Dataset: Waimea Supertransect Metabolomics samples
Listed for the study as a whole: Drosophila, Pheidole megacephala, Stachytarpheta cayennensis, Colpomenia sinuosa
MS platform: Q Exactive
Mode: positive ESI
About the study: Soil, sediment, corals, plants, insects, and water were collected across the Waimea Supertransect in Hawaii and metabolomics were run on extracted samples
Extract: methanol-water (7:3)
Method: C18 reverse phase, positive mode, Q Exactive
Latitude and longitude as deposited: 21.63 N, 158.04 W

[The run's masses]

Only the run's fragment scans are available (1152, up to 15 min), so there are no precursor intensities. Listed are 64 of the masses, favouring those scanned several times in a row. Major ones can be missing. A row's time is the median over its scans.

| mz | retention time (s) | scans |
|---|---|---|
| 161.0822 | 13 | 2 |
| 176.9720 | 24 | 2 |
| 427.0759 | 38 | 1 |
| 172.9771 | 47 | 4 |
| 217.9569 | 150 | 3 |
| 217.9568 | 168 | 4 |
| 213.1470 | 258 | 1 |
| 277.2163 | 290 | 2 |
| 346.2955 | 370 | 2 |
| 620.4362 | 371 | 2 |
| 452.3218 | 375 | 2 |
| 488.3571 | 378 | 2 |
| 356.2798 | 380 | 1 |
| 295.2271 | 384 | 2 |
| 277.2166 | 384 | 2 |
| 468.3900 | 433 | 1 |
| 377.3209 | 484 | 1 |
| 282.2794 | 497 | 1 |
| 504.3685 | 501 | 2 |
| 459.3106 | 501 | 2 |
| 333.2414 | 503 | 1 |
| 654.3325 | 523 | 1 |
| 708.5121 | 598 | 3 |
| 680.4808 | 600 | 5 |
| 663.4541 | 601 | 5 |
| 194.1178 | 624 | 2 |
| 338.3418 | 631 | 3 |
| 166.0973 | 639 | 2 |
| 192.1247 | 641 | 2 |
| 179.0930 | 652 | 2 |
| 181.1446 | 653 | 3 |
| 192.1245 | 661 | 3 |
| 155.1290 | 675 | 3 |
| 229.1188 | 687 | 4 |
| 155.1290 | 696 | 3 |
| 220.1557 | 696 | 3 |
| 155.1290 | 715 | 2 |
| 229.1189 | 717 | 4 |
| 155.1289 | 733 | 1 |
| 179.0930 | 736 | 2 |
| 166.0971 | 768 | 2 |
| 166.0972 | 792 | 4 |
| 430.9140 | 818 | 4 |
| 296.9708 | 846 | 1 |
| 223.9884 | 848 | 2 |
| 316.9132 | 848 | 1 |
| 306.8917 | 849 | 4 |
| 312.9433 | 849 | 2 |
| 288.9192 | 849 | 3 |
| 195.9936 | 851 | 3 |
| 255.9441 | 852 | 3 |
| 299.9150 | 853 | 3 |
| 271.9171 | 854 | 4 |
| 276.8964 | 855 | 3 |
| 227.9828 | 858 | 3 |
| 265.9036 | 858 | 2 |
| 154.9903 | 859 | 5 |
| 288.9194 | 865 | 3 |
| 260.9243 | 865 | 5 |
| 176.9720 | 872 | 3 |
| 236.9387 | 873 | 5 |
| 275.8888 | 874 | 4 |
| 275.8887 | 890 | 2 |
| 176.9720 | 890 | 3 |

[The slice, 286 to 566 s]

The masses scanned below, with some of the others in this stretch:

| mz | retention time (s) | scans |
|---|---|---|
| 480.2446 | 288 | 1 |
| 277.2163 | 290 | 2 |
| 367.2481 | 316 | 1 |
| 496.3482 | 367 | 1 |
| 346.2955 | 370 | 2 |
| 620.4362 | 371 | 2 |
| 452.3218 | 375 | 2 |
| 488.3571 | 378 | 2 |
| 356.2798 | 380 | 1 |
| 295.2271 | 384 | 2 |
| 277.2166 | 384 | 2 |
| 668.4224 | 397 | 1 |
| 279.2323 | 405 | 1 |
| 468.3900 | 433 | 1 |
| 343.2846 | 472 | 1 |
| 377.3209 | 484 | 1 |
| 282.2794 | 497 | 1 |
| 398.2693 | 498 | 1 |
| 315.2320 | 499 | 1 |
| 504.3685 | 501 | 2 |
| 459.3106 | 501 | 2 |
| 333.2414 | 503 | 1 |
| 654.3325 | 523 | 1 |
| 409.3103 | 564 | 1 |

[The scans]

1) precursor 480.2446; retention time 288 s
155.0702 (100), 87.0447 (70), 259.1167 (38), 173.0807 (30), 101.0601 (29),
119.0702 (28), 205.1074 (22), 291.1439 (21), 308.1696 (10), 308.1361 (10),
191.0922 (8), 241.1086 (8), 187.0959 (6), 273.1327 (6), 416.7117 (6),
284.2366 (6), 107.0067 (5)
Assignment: Likely formula C21H34O11 ([M+NH4]+, ion C21H38NO11+). (p = 0.99).
Possible structures for C21H34O11 [M+NH4]+ (probability): COC(=O)CC(C)OC(=O)CC(C)OC(=O)CC(C)OC(=O)CC(C)OC(=O)CC(C)O (in silico), p=18%; something else, p=82%
Peak assignments: 308.1361 C12H22NO8+ loss of C9H16O3; 291.1439 C13H23O7+ loss of C8H15NO4; 241.1086 C12H17O5+; 205.1074 C9H17O5+; 191.0922 C8H15O5+; 173.0807 C8H13O4+; 155.0702 C8H11O3+; 119.0702 C5H11O3+; 101.0601 C5H9O2+; 87.0447 C4H7O2+

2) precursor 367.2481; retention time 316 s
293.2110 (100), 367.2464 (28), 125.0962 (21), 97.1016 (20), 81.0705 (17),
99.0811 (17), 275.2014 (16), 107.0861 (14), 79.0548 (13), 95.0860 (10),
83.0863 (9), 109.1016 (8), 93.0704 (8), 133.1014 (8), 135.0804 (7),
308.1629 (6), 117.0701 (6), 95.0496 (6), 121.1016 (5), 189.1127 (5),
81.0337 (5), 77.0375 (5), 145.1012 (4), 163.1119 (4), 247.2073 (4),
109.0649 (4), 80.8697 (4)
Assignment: Tentative composition C21H35O5+. (p = 0.85).
Peak assignments: 367.2464 precursor; 293.2110 C18H29O3+ loss of C3H6O2; 275.2014 C18H27O2+ loss of C3H8O3; 189.1127 C9H17O4+ loss of C12H18O; 163.1119 C11H15O+; 145.1012 C11H13+; 135.0804 C9H11O+; 133.1014 C10H13+; 125.0962 C8H13O+; 121.1016 C9H13+; 117.0701 C9H9+; 109.1016 C8H13+; 107.0861 C8H11+; 99.0811 C6H11O+; 97.1016 C7H13+; 95.0860 C7H11+; 95.0496 C6H7O+; 93.0704 C7H9+; 83.0863 C6H11+; 81.0705 C6H9+; 81.0337 C5H5O+; 79.0548 C6H7+

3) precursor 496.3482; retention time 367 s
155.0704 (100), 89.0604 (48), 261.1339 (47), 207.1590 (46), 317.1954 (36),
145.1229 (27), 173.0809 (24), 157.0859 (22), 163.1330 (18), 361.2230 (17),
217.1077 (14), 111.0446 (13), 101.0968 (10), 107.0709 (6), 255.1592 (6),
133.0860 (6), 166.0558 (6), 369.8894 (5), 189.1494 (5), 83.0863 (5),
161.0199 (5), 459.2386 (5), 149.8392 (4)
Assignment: Likely formula C24H46O9 ([M+NH4]+, ion C24H50NO9+). (p = 1.00).
Possible structures for C24H46O9 [M+NH4]+ (probability): CCCCOCCOCCOCCOC(=O)CCCCC(=O)OCCOCCOCCCC (in silico), p=22%; something else, p=78%
Peak assignments: 261.1339 C12H21O6+; 255.1592 C14H23O4+; 217.1077 C10H17O5+; 207.1590 C10H23O4+; 189.1494 C10H21O3+; 173.0809 C8H13O4+; 163.1330 C8H19O3+; 157.0859 C8H13O3+; 155.0704 C8H11O3+; 145.1229 C8H17O2+; 133.0860 C6H13O3+; 111.0446 C6H7O2+; 107.0709 C4H11O3+; 101.0968 C6H13O+; 89.0604 C4H9O2+; 83.0863 C6H11+

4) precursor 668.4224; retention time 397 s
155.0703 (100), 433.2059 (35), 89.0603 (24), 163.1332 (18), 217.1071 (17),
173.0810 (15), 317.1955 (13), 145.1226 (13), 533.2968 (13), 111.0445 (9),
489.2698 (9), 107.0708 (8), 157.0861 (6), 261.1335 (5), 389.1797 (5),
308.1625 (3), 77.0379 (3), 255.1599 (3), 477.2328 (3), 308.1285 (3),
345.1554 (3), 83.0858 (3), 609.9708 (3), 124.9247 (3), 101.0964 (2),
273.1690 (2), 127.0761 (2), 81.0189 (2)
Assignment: Likely formula C32H58O13 ([M+NH4]+, ion C32H62NO13+). (p = 0.98).
Possible structures for C32H58O13 [M+NH4]+ (probability): CCCCOCCOCCOC(=O)CCCCC(=O)OCCOCCOC(=O)CCCCC(=O)OCCOCCOCCCC (in silico), p=20%; something else, p=80%
Peak assignments: 261.1335 C12H21O6+; 217.1071 C10H17O5+; 173.0810 C8H13O4+; 163.1332 C8H19O3+; 157.0861 C8H13O3+; 155.0703 C8H11O3+; 145.1226 C8H17O2+; 111.0445 C6H7O2+; 107.0708 C4H11O3+; 89.0603 C4H9O2+

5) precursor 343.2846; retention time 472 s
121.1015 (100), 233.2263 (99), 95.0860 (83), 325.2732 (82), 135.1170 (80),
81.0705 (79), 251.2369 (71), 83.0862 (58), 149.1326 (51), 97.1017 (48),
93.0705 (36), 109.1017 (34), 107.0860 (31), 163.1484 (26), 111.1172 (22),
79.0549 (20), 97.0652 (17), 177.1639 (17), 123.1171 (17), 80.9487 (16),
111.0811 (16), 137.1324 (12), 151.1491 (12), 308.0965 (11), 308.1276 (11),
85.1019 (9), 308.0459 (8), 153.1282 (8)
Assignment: Lipid MG 17:1 (C20H38O4, [M+H]+); chains and positions are not fixed. (p = 0.96).
Peak assignments: 251.2369 C17H31O+ loss of C3H8O3; 233.2263 C17H29+; 177.1639 C13H21+; 163.1484 C12H19+; 153.1282 C10H17O+ loss of C10H22O3; 151.1491 C11H19+ loss of C9H20O4; 149.1326 C11H17+; 137.1324 C10H17+; 135.1170 C10H15+; 123.1171 C9H15+; 121.1015 C9H13+; 111.1172 C8H15+; 111.0811 C7H11O+; 109.1017 C8H13+; 107.0860 C8H11+; 97.1017 C7H13+; 97.0652 C6H9O+; 95.0860 C7H11+; 93.0705 C7H9+; 85.1019 C6H13+; 83.0862 C6H11+; 81.0705 C6H9+; 79.0549 C6H7+

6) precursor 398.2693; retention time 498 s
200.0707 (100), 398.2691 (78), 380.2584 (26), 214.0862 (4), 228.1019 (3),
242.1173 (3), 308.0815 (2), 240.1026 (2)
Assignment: Likely formula C25H35NO3 ([M+H]+, ion C25H36NO3+). (p = 0.95).
Peak assignments: 398.2691 precursor; 380.2584 C25H34NO2+ loss of H2O; 200.0707 C12H10NO2+ loss of C13H26O

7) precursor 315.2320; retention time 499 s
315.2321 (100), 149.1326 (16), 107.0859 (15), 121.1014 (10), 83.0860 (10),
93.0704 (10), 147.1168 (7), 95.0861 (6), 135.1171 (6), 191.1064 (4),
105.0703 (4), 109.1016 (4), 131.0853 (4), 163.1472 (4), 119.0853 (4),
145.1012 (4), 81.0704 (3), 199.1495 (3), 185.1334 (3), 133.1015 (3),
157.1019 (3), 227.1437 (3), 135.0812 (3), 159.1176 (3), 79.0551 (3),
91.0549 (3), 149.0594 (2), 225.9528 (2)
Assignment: Composition C21H31O2+; not identified further. (p = 0.99).
Peak assignments: 315.2321 precursor; 227.1437 C16H19O+ loss of C5H12O; 199.1495 C15H19+ loss of C6H12O2; 191.1064 C12H15O2+ loss of C9H16; 185.1334 C14H17+ loss of C7H14O2; 159.1176 C12H15+ loss of C9H16O2; 157.1019 C12H13+ loss of C9H18O2; 149.1326 C11H17+ loss of C10H14O2; 149.0594 C9H9O2+ loss of C12H22; 147.1168 C11H15+ loss of C10H16O2; 145.1012 C11H13+ loss of C10H18O2; 135.1171 C10H15+ loss of C11H16O2; 135.0812 C9H11O+ loss of C12H20O; 133.1015 C10H13+ loss of C11H18O2; 131.0853 C10H11+ loss of C11H20O2; 121.1014 C9H13+ loss of C12H18O2; 119.0853 C9H11+ loss of C12H20O2; 109.1016 C8H13+; 107.0859 C8H11+; 105.0703 C8H9+; 95.0861 C7H11+; 93.0704 C7H9+; 91.0549 C7H7+; 83.0860 C6H11+; 81.0704 C6H9+; 79.0551 C6H7+

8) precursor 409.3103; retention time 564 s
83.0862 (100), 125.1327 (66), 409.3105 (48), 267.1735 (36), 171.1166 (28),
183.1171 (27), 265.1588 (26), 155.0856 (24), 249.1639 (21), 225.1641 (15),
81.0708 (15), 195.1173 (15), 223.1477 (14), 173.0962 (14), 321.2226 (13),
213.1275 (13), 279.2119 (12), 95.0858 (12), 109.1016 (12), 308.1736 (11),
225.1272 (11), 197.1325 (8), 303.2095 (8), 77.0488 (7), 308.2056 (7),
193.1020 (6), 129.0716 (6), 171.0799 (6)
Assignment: Composition C28H41O2+; not identified further. (p = 1.00).
Peak assignments: 409.3105 precursor; 321.2226 C23H29O+ loss of C5H12O; 279.2119 C21H27+ loss of C7H14O2; 265.1588 C19H21O+ loss of C9H20O; 249.1639 C19H21+ loss of C9H20O2; 225.1641 C17H21+ loss of C11H20O2; 225.1272 C16H17O+ loss of C12H24O; 213.1275 C15H17O+ loss of C13H24O; 197.1325 C15H17+; 195.1173 C15H15+; 193.1020 C15H13+; 183.1171 C14H15+; 173.0962 C12H13O+; 171.1166 C13H15+; 155.0856 C12H11+; 125.1327 C9H17+; 109.1016 C8H13+; 95.0858 C7H11+; 83.0862 C6H11+; 81.0708 C6H9+

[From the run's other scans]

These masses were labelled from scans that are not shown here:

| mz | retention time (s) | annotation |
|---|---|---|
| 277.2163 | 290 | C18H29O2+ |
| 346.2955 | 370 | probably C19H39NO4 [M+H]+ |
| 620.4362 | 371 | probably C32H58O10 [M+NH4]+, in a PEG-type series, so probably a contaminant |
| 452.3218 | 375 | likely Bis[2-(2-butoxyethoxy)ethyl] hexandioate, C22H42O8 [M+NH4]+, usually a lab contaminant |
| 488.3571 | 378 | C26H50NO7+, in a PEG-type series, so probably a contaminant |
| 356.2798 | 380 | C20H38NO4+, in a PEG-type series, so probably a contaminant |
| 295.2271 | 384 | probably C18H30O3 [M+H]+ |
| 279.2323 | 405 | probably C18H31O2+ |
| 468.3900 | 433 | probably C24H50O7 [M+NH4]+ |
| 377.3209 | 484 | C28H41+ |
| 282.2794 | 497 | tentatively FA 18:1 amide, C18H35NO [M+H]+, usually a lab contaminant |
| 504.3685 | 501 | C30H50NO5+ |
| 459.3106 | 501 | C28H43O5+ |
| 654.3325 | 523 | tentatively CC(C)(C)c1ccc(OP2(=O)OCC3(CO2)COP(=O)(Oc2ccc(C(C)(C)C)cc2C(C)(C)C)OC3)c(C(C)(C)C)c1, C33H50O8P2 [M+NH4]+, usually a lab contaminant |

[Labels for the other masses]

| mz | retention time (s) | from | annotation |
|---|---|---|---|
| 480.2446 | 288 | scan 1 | probably C21H34O11 [M+NH4]+ |
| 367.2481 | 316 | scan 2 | tentatively C21H35O5+ |
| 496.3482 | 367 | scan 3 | probably C24H46O9 [M+NH4]+ |
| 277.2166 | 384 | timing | probably [M+H-H2O]+ of the molecule that gives 295.2271 (C18H30O3) |
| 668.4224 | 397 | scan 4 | probably C32H58O13 [M+NH4]+ |
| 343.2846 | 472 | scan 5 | MG 17:1, C20H38O4 [M+H]+ |
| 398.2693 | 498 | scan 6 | probably C25H35NO3 [M+H]+ |
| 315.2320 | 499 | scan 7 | C21H31O2+ |
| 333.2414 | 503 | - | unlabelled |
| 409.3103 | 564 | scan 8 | C28H41O2+ |

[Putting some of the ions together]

- At 384 s, 2 masses probably come from one molecule, C18H30O3: 295.2271 [M+H]+ and 277.2166 [M+H-H2O]+.